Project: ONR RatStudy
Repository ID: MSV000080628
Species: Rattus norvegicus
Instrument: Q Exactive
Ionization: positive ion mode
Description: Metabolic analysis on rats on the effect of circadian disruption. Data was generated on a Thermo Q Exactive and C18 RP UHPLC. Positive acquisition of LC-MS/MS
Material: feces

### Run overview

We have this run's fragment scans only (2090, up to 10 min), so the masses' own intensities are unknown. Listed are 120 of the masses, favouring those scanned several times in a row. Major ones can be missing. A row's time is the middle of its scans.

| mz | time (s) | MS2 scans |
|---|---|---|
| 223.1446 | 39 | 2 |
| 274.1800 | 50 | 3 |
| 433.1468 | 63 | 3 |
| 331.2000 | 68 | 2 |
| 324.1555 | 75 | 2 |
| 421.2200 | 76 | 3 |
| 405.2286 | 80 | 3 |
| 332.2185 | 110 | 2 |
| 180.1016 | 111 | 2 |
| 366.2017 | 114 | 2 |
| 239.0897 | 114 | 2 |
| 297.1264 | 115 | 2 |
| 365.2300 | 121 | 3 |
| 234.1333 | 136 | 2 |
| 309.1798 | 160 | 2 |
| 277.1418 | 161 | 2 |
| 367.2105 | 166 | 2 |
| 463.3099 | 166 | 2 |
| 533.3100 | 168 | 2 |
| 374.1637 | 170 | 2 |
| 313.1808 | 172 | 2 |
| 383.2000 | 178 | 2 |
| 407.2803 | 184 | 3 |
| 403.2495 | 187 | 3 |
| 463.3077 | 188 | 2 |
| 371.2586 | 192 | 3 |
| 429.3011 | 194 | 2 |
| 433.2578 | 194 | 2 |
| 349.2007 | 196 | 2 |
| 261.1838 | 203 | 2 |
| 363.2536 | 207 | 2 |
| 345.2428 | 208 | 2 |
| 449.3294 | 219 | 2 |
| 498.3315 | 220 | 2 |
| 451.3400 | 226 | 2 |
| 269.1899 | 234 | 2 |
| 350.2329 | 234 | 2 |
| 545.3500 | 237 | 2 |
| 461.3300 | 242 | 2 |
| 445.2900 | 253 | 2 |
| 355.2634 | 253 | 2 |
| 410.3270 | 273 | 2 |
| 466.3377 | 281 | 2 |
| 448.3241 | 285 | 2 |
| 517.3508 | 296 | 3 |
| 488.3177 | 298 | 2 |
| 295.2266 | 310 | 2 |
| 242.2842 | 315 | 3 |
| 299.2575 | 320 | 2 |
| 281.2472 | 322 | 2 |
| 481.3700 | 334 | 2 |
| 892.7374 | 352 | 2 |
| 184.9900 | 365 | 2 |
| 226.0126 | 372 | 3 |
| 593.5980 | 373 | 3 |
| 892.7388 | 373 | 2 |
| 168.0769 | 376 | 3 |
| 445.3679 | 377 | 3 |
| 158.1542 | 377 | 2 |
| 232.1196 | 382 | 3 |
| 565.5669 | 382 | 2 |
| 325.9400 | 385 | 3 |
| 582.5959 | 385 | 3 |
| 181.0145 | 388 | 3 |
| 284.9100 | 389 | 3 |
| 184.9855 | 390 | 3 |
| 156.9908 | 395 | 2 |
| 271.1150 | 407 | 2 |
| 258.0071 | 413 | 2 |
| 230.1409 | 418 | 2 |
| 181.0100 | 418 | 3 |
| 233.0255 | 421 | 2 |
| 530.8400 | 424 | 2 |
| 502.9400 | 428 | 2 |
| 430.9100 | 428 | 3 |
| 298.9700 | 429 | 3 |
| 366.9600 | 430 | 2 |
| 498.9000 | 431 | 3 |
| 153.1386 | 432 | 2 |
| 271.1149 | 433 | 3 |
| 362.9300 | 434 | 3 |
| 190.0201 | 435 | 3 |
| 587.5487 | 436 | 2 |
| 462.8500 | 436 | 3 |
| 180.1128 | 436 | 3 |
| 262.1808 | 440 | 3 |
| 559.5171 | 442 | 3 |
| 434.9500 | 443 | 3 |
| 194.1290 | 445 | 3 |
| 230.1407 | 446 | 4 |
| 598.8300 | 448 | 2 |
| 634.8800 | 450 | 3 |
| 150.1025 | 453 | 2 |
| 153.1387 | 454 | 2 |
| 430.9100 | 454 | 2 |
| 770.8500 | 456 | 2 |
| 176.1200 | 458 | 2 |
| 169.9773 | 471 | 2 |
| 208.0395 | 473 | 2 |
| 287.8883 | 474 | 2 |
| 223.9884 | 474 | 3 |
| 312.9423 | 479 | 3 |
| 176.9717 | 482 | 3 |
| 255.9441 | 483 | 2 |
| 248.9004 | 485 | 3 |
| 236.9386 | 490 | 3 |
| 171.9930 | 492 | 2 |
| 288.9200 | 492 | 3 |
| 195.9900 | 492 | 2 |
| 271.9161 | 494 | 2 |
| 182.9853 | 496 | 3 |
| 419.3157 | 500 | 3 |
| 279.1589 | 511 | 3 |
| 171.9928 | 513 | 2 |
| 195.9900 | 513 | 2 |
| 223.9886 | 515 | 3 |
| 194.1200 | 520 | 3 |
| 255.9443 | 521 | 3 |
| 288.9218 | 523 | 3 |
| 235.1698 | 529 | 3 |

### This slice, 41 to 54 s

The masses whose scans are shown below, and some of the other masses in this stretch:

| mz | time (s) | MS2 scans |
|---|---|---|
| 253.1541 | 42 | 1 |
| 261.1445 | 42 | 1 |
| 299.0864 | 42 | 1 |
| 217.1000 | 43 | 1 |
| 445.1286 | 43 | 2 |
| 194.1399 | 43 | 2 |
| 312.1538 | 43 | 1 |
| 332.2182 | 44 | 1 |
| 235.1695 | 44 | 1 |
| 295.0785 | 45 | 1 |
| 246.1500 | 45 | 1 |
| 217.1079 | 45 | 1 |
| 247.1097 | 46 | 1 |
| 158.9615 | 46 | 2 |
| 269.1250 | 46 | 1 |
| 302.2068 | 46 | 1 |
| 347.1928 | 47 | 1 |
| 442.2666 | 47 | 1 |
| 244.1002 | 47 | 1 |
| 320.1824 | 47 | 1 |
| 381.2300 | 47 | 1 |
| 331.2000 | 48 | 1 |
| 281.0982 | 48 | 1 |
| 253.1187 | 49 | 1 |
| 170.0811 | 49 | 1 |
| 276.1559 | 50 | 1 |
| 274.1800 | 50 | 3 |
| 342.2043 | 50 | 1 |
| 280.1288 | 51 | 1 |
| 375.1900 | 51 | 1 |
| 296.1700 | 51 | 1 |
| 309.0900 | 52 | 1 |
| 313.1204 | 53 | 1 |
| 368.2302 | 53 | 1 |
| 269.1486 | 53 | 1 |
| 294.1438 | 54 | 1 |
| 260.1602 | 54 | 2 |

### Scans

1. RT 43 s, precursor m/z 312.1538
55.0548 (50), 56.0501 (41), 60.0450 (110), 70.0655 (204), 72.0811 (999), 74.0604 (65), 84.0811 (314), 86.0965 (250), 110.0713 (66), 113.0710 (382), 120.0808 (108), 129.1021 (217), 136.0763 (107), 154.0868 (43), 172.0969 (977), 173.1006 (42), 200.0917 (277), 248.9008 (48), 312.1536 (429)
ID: Ion C12H23N3NaO5+, likely [M+Na]+ of C12H23N3O5; structure open. (p = 0.89). Likely class: Carboxylic acids and derivatives. This ion alone may not settle the call.
Peak formulas, by exact mass: 55.0548 C4H7+ | 56.0501 C3H6N+ | 60.0450 C2H6NO+ | 70.0655 C4H8N+ | 72.0811 C4H10N+ | 74.0604 C3H8NO+ | 84.0811 C5H10N+ | 86.0965 C5H12N+ | 110.0713 C5H8N3+ | 113.0710 C5H9N2O+ | 120.0808 C8H10N+ | 129.1021 C6H13N2O+ | 136.0763 C8H10NO+ | 154.0868 C8H12NO2+ | 172.0969 C8H14NO3+ | 200.0917 C9H14NO4+ | 312.1536 C12H23N3NaO5+ precursor

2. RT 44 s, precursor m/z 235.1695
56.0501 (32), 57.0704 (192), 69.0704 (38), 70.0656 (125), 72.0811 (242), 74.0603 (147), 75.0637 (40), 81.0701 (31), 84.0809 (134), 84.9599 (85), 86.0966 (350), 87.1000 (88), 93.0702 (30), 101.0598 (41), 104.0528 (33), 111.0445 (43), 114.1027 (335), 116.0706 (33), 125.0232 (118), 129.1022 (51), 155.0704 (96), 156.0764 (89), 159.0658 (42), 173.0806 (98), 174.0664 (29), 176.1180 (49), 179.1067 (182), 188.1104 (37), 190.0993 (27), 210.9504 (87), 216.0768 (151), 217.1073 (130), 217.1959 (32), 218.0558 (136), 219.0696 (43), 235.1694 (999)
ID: Losses from the precursor: C4H8 to 179.1067. By mass alone: 93.0702 C7H9+, 86.0966 C5H12N+, 84.0809 C5H10N+, 81.0701 C6H9+, 72.0811 C4H10N+, 70.0656 C4H8N+, 69.0704 C5H9+, 57.0704 C4H9+, 56.0501 C3H6N+. Often a marker: 86.0966 (leucine or isoleucine immonium), 84.0809 (lysine or pipecolate immonium), 70.0656 (proline immonium); isomers are possible.

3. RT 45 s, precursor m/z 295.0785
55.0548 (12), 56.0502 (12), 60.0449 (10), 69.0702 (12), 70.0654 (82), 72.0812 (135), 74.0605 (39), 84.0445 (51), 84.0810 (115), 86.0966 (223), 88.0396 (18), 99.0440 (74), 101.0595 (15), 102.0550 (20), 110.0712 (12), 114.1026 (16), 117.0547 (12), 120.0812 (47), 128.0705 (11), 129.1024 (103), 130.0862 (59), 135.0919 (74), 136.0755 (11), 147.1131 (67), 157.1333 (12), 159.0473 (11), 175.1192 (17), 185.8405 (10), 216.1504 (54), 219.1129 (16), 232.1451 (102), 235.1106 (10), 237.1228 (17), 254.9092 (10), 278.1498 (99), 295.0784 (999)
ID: By mass alone: 120.0812 C8H10N+, 117.0547 C5H9O3+, 102.0550 C4H8NO2+, 88.0396 C3H6NO2+, 86.0966 C5H12N+, 84.0810 C5H10N+, 84.0445 C4H6NO+, 74.0605 C3H8NO+, 72.0812 C4H10N+, 70.0654 C4H8N+, 69.0702 C5H9+, 56.0502 C3H6N+, 55.0548 C4H7+. Often a marker: 120.0812 (phenylalanine immonium), 86.0966 (leucine or isoleucine immonium), 84.0810 (lysine or pipecolate immonium); isomers are possible. Formula candidates: C10H19N2O4S2+, score 0.14.

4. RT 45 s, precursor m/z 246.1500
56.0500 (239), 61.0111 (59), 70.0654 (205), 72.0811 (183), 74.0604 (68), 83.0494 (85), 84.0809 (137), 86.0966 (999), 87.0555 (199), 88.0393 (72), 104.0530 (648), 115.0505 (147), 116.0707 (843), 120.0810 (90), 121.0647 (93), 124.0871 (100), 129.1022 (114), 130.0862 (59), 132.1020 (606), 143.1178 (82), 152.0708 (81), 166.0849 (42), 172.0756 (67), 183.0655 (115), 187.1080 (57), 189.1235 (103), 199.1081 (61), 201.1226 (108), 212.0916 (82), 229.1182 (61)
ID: Tentative composition C15H20NO2+. (p = 0.70).
Peak formulas, by exact mass: 56.0500 C3H6N+ | 70.0654 C4H8N+ | 72.0811 C4H10N+ | 74.0604 C3H8NO+ | 83.0494 C5H7O+ | 84.0809 C5H10N+ | 86.0966 C5H12N+ | 88.0393 C3H6NO2+ | 116.0707 C5H10NO2+ | 120.0810 C8H10N+ | 121.0647 C8H9O+ | 130.0862 C6H12NO2+ | 132.1020 C6H14NO2+ | 152.0708 C8H10NO2+ (C7H10 lost) | 172.0756 C11H10NO+ (C4H10O lost)

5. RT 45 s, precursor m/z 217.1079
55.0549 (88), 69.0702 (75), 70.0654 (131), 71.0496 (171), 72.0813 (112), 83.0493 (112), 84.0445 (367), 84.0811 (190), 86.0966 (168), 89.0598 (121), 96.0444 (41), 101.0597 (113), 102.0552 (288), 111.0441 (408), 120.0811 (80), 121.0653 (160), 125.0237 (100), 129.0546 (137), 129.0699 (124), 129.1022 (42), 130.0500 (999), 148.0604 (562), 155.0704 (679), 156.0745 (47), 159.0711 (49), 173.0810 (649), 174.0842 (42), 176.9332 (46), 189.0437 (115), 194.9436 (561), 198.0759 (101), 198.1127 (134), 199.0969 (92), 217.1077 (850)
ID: Losses from the precursor: C6H10O4 to 71.0496. By mass alone: 120.0811 C8H10N+, 89.0598 C4H9O2+, 86.0966 C5H12N+, 84.0811 C5H10N+, 84.0445 C4H6NO+, 72.0813 C4H10N+, 70.0654 C4H8N+, 69.0702 C5H9+, 55.0549 C4H7+. Often a marker: 86.0966 (leucine or isoleucine immonium), 84.0811 (lysine or pipecolate immonium), 84.0445 (glutamate or glutamine fragment); isomers are possible.

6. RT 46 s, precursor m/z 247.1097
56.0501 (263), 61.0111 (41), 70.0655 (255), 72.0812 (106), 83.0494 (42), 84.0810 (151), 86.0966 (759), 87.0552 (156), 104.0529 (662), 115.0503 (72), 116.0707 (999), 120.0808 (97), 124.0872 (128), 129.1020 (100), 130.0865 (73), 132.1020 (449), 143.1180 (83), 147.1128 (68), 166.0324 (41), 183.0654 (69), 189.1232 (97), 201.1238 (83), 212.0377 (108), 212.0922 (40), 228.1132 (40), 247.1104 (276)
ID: Tentatively Methionylproline, CSCCC(N)C(=O)N1CCCC1C(=O)O or a related isomer (C10H18N2O3S, [M+H]+). (p = 0.70). Likely class: Carboxylic acids and derivatives.
Peak formulas, by exact mass: 56.0501 C3H6N+ | 61.0111 C2H5S+ | 70.0655 C4H8N+ | 72.0812 C4H10N+ | 83.0494 C5H7O+ | 84.0810 C5H10N+ | 86.0966 C5H12N+ | 87.0552 C3H7N2O+ | 104.0529 C4H10NS+ | 115.0503 C4H7N2O2+ | 116.0707 C5H10NO2+ | 120.0808 C8H10N+ | 129.1020 C6H13N2O+ | 130.0865 C6H12NO2+ | 132.1020 C6H14NO2+ | 143.1180 C7H15N2O+ | 147.1128 C6H15N2O2+ (C4H4OS lost) | 166.0324 C8H8NOS+ | 189.1232 C8H17N2O3+ (C2H2S lost) | 201.1238 C9H17N2O3+ (CH2S lost) | 247.1104 C10H19N2O3S+ precursor

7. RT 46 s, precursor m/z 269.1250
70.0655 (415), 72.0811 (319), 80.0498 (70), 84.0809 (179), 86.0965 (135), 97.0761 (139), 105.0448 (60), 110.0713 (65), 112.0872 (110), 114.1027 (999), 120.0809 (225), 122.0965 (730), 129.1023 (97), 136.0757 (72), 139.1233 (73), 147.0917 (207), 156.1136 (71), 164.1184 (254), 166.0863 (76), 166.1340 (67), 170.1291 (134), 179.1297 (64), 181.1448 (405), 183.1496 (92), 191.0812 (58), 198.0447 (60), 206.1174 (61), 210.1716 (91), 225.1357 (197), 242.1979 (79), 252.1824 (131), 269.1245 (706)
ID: Losses from the precursor: CO2 to 225.1357. By mass alone: 147.0917 C9H11N2+, 139.1233 C8H15N2+, 122.0965 C8H12N+, 120.0809 C8H10N+, 105.0448 C6H5N2+, 97.0761 C5H9N2+, 86.0965 C5H12N+, 84.0809 C5H10N+, 80.0498 C5H6N+, 72.0811 C4H10N+, 70.0655 C4H8N+. Often a marker: 120.0809 (phenylalanine immonium), 84.0809 (lysine or pipecolate immonium), 70.0655 (proline immonium); isomers are possible. Formula candidates: C11H17N4O4+, score 0.28.

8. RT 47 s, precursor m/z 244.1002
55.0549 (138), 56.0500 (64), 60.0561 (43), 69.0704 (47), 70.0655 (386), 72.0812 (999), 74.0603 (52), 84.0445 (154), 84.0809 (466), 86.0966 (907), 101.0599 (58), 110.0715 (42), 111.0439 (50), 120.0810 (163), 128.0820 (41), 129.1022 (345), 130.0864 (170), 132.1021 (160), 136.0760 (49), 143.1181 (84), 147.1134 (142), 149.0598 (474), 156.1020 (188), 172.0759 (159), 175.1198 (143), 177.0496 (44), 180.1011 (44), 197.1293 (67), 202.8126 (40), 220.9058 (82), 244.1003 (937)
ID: Formula candidates: C11H18NO3S+, score 0.58. Top candidate: [M+H]+ of C11H17NO3S. Assuming C11H18NO3S+: peaks explained: 180.1011 C10H14NO2+, 172.0759 C11H10NO+, 156.1020 C8H14NO2+, 149.0598 C9H9O2+, 136.0760 C8H10NO+, 132.1021 C6H14NO2+, 130.0864 C6H12NO2+, 120.0810 C8H10N+, 111.0439 C6H7O2+, 101.0599 C5H9O2+, 86.0966 C5H12N+, 84.0809 C5H10N+, 84.0445 C4H6NO+, 74.0603 C3H8NO+, 72.0812 C4H10N+, 70.0655 C4H8N+, 69.0704 C5H9+, 56.0500 C3H6N+, 55.0549 C4H7+.

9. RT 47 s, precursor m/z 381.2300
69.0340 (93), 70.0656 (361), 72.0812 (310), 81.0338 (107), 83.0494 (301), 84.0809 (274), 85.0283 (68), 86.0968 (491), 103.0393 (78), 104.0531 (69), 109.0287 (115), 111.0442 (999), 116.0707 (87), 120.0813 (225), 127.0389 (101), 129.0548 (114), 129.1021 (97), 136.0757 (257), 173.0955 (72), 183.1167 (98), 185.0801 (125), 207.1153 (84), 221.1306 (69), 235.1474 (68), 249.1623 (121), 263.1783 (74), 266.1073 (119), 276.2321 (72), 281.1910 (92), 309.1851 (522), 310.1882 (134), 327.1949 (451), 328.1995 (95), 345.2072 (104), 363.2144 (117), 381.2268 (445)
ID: By mass alone: 120.0813 C8H10N+, 116.0707 C5H10NO2+, 103.0393 C4H7O3+, 86.0968 C5H12N+, 85.0283 C4H5O2+, 84.0809 C5H10N+, 72.0812 C4H10N+, 70.0656 C4H8N+. Often a marker: 120.0813 (phenylalanine immonium), 86.0968 (leucine or isoleucine immonium), 84.0809 (lysine or pipecolate immonium); isomers are possible.

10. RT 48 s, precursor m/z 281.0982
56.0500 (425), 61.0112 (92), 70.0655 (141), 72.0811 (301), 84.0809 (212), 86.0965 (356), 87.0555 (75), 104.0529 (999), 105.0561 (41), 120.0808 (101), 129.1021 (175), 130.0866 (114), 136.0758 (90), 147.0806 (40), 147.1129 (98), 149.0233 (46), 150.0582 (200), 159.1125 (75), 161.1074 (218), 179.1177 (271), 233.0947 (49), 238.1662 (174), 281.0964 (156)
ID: [M+H]+ of C10H20N2O3S2; probably H-met-met-oh, CSCCC(N)C(=O)NC(CCSC)C(=O)O or a near isomer. (p = 0.73). Likely class: Carboxylic acids and derivatives.
Peak formulas, by exact mass: 56.0500 C3H6N+ | 61.0112 C2H5S+ | 70.0655 C4H8N+ | 72.0811 C4H10N+ | 84.0809 C5H10N+ | 86.0965 C5H12N+ | 87.0555 C3H7N2O+ | 104.0529 C4H10NS+ | 120.0808 C8H10N+ | 129.1021 C6H13N2O+ | 130.0866 C6H12NO2+ | 136.0758 C8H10NO+ | 147.0806 C10H11O+ | 147.1129 C6H15N2O2+ | 149.0233 C8H5O3+ | 150.0582 C5H12NO2S+ | 159.1125 C7H15N2O2+ | 161.1074 C10H13N2+ | 179.1177 C10H15N2O+ | 233.0947 C9H17N2O3S+ (CH4S lost) | 281.0964 C10H21N2O3S2+ precursor

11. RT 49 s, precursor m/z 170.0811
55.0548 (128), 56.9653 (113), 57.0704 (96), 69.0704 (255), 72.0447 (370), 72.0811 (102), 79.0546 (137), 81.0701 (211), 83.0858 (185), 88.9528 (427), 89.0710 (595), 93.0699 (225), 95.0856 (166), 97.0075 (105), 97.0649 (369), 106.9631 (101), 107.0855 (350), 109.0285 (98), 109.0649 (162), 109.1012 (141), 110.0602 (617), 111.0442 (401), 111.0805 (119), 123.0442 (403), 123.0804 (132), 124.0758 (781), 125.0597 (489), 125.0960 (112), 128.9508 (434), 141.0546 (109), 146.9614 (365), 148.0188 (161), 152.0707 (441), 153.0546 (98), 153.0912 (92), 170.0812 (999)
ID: Ion C8H12NO3+, likely [M+H]+ of C8H11NO3; structure open. (p = 0.82).
Peak formulas, by exact mass: 55.0548 C4H7+ | 57.0704 C4H9+ | 69.0704 C5H9+ | 72.0447 C3H6NO+ (C5H6O2 lost) | 72.0811 C4H10N+ (C4H2O3 lost) | 79.0546 C6H7+ (C2H5NO3 lost) | 81.0701 C6H9+ (C2H3NO3 lost) | 83.0858 C6H11+ (C2HNO3 lost) | 93.0699 C7H9+ (CH3NO3 lost) | 95.0856 C7H11+ (CHNO3 lost) | 97.0649 C6H9O+ (C2H3NO2 lost) | 109.0285 C6H5O2+ (C2H7NO lost) | 109.0649 C7H9O+ (CH3NO2 lost) | 110.0602 C6H8NO+ (C2H4O2 lost) | 111.0442 C6H7O2+ (C2H5NO lost) | 111.0805 C7H11O+ (CHNO2 lost) | 123.0442 C7H7O2+ (CH5NO lost) | 124.0758 C7H10NO+ (CH2O2 lost) | 125.0597 C7H9O2+ (CH3NO lost) | 141.0546 C7H9O3+ (CH3N lost) | 152.0707 C8H10NO2+ (H2O lost) | 153.0546 C8H9O3+ (NH3 lost) | 170.0812 C8H12NO3+ precursor
Possible structures for C8H11NO3 [M+H]+ (probability): 0.04 Norepinephrine, NCC(O)c1ccc(O)c(O)c1 | 0.04 2-[(3R)-2,5-dioxopyrrolidin-3-yl]-2-methylpropanal, CC(C)(C=O)C1CC(=O)NC1=O | 0.03 3a,6a-dimethyl-4,6-dihydro-3H-furo[2,3-b]pyrrole-2,5-dione, CC12CC(=O)NC1(C)OC(=O)C2 | 0.89 not listed

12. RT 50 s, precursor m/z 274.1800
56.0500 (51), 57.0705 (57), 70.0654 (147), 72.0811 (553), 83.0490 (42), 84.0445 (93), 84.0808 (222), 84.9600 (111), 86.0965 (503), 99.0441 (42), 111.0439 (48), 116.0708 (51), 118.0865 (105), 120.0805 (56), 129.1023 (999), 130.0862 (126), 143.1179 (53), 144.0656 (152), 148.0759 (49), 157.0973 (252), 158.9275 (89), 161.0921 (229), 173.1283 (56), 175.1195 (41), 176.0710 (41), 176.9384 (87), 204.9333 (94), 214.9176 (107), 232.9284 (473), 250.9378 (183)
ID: By mass alone: 120.0805 C8H10N+, 118.0865 C5H12NO2+, 116.0708 C5H10NO2+, 86.0965 C5H12N+, 84.0808 C5H10N+, 84.0445 C4H6NO+, 72.0811 C4H10N+, 70.0654 C4H8N+, 57.0705 C4H9+, 56.0500 C3H6N+. Often a marker: 86.0965 (leucine or isoleucine immonium), 84.0808 (lysine or pipecolate immonium); isomers are possible.

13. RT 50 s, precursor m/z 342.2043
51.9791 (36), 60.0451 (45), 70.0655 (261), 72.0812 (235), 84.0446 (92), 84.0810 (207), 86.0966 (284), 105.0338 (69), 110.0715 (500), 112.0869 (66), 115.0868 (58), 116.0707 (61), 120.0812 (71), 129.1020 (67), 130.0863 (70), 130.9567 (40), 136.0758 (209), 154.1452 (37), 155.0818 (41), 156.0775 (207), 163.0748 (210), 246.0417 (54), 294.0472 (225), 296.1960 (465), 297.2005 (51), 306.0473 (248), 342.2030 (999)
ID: Tentative composition C16H28N3O5+. A better scan would help confirm this. (p = 0.71).
Peak formulas, by exact mass: 60.0451 C2H6NO+ | 70.0655 C4H8N+ | 72.0812 C4H10N+ | 84.0446 C4H6NO+ | 84.0810 C5H10N+ | 86.0966 C5H12N+ | 105.0338 C7H5O+ | 110.0715 C5H8N3+ | 112.0869 C5H10N3+ | 115.0868 C5H11N2O+ | 116.0707 C5H10NO2+ | 120.0812 C8H10N+ | 129.1020 C6H13N2O+ | 130.0863 C6H12NO2+ | 136.0758 C8H10NO+ | 155.0818 C7H11N2O2+ | 156.0775 C6H10N3O2+ | 163.0748 C10H11O2+ | 296.1960 C15H26N3O3+ (CH2O2 lost) | 342.2030 C16H28N3O5+ precursor
Possible structures for C16H27N3O5 [M+H]+ (probability): 0.11 O=C(CC(O)CCCCCCCO)NC(Cc1cnc[nH]1)C(=O)O (in silico) | 0.89 not listed

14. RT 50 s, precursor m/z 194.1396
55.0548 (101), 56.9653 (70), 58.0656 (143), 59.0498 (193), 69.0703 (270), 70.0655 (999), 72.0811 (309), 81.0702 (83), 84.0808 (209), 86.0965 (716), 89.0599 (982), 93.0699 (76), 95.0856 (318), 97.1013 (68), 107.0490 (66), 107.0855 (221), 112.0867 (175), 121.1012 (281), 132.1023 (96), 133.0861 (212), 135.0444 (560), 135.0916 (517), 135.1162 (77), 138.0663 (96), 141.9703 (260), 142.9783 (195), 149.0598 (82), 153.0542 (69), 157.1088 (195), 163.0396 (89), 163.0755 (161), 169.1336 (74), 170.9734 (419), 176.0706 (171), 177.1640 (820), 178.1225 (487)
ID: Composition C9H16N5+; not identified further. A better scan would help confirm this. (p = 0.94).
Peak formulas, by exact mass: 55.0548 C4H7+ | 58.0656 C3H8N+ | 69.0703 C5H9+ | 70.0655 C4H8N+ | 72.0811 C4H10N+ | 81.0702 C6H9+ | 84.0808 C5H10N+ | 86.0965 C5H12N+ | 112.0867 C5H10N3+ (C4H6N2 lost) | 135.0916 C8H11N2+ (CH5N3 lost) | 178.1225 C9H14N4+•

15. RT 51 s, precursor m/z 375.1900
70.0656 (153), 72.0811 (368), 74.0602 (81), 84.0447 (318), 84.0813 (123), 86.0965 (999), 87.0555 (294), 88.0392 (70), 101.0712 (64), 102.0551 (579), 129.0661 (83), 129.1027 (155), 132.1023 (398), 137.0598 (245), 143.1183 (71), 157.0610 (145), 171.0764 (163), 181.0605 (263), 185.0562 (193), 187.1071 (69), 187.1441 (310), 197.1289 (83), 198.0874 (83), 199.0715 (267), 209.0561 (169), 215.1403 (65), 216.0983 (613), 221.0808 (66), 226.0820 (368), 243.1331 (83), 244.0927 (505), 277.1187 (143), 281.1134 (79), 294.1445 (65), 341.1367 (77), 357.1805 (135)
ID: Tentatively Asn-Glu-Ile, CCC(C)C(NC(=O)C(CCC(=O)O)NC(=O)C(N)CC(N)=O)C(=O)O or a related isomer (C15H26N4O7, [M+H]+). (p = 0.52). Likely class: Polypeptides.
Peak formulas, by exact mass: 70.0656 C4H8N+ | 72.0811 C4H10N+ | 74.0602 C3H8NO+ | 84.0447 C4H6NO+ | 84.0813 C5H10N+ | 86.0965 C5H12N+ | 87.0555 C3H7N2O+ | 88.0392 C3H6NO2+ | 101.0712 C4H9N2O+ | 102.0551 C4H8NO2+ | 129.0661 C5H9N2O2+ | 129.1027 C6H13N2O+ | 132.1023 C6H14NO2+ | 137.0598 C8H9O2+ | 143.1183 C7H15N2O+ | 157.0610 C6H9N2O3+ | 171.0764 C7H11N2O3+ | 181.0605 C8H9N2O3+ | 185.0562 C7H9N2O4+ | 187.1071 C8H15N2O3+ | 187.1441 C9H19N2O2+ | 197.1289 C10H17N2O2+ | 198.0874 C8H12N3O3+ | 199.0715 C8H11N2O4+ | 215.1403 C10H19N2O3+ | 216.0983 C8H14N3O4+ | 221.0808 C12H13O4+ | 226.0820 C9H12N3O4+ | 243.1331 C11H19N2O4+ | 244.0927 C9H14N3O5+ | 277.1187 C14H17N2O4+ | 281.1134 C13H17N2O5+ | 294.1445 C14H20N3O4+
Possible structures for C15H26N4O7 [M+H]+ (probability): 0.34 Asn-Glu-Ile, CCC(C)C(NC(=O)C(CCC(=O)O)NC(=O)C(N)CC(N)=O)C(=O)O | 0.03 Asn-Glu-Leu, CC(C)CC(NC(=O)C(CCC(=O)O)NC(=O)C(N)CC(N)=O)C(=O)O | 0.63 not listed

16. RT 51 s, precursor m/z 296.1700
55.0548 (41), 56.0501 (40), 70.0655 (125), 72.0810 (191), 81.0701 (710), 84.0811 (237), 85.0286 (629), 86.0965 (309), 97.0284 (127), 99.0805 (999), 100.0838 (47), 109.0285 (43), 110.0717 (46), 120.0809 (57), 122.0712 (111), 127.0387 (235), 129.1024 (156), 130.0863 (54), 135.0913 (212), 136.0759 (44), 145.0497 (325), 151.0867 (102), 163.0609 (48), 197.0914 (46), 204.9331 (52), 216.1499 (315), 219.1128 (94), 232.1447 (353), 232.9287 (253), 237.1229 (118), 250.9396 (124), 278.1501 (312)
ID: Composition C12H26NO7+; not identified further. (p = 0.99). Likely class: Organooxygen compounds.
Peak formulas, by exact mass: 55.0548 C4H7+ | 81.0701 C6H9+ | 85.0286 C4H5O2+ | 97.0284 C5H5O2+ | 99.0805 C6H11O+ | 109.0285 C6H5O2+ | 127.0387 C6H7O3+ | 145.0497 C6H9O4+ | 163.0609 C6H11O5+

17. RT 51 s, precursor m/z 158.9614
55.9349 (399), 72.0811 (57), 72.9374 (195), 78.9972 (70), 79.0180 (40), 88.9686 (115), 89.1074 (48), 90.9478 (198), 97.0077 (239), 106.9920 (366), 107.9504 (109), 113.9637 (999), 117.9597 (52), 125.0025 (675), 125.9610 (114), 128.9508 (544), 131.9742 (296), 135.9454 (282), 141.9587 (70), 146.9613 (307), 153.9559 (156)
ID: Reads as salt cluster ion. (p = 0.80)

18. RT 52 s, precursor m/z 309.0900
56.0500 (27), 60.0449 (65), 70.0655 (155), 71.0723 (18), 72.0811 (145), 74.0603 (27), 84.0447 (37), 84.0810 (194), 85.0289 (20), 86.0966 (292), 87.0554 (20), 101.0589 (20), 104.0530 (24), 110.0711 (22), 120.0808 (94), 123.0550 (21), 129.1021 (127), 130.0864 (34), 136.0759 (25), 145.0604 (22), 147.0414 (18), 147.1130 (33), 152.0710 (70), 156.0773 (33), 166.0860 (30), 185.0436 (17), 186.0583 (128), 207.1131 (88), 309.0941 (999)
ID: Formula candidates: C14H17N2O4S+, score 0.56. Top candidate: [M+H]+ of C14H16N2O4S. Assuming C14H17N2O4S+: assigned ions: 207.1131 C11H15N2O2+, 186.0583 C8H12NO2S+, 166.0860 C9H12NO2+, 152.0710 C8H10NO2+, 147.0414 C4H7N2O4+, 145.0604 C5H9N2O3+, 136.0759 C8H10NO+, 130.0864 C6H12NO2+, 129.1021 C6H13N2O+, 123.0550 C6H7N2O+, 120.0808 C8H10N+, 104.0530 C4H10NS+, 101.0589 C5H9O2+, 87.0554 C3H7N2O+, 86.0966 C5H12N+, 85.0289 C4H5O2+, 84.0810 C5H10N+, 84.0447 C4H6NO+, 74.0603 C3H8NO+, 72.0811 C4H10N+, 70.0655 C4H8N+, 60.0449 C2H6NO+, 56.0500 C3H6N+.

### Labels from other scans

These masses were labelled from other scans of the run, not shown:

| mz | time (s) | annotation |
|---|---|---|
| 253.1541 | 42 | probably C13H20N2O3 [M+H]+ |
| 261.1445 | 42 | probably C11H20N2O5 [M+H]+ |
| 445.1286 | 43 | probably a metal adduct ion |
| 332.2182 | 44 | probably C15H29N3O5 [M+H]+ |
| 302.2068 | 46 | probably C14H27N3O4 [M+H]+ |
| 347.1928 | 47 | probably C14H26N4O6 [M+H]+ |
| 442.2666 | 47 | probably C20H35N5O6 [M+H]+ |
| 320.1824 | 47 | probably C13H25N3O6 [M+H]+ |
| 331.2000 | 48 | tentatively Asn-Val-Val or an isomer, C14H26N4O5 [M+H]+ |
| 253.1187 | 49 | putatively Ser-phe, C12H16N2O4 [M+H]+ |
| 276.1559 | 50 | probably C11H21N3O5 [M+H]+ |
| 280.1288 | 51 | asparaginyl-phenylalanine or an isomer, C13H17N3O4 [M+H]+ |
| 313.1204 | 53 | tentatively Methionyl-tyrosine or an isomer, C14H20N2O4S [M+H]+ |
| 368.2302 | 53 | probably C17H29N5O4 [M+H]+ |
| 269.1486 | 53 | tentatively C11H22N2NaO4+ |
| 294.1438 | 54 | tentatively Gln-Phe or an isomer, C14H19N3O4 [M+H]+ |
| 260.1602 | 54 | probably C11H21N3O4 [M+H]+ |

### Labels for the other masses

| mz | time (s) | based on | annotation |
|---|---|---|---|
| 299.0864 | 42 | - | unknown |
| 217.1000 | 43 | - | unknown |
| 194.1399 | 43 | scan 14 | probably C9H16N5+ |
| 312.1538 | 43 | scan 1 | probably C12H23N3O5 [M+Na]+ |
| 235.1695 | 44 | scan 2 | unknown |
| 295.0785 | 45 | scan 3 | unknown |
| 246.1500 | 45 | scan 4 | tentatively C15H20NO2+ |
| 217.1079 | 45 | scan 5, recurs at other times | unknown (perhaps background, or a peak's tail) |
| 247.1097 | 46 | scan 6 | tentatively Methionylproline or an isomer, C10H18N2O3S [M+H]+ |
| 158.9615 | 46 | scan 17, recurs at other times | probably a salt cluster ion (perhaps background, or a peak's tail) |
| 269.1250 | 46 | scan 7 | unknown |
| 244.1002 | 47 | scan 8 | unknown |
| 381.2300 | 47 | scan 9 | unknown |
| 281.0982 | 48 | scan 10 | likely H-met-met-oh or an isomer, C10H20N2O3S2 [M+H]+ |
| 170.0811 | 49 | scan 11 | probably C8H11NO3 [M+H]+ |
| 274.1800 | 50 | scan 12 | unknown |
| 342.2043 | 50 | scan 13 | tentatively C16H28N3O5+ |
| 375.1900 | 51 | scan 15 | tentatively Asn-Glu-Ile or an isomer, C15H26N4O7 [M+H]+ |
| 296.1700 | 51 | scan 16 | C12H26NO7+ |
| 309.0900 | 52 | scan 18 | unknown |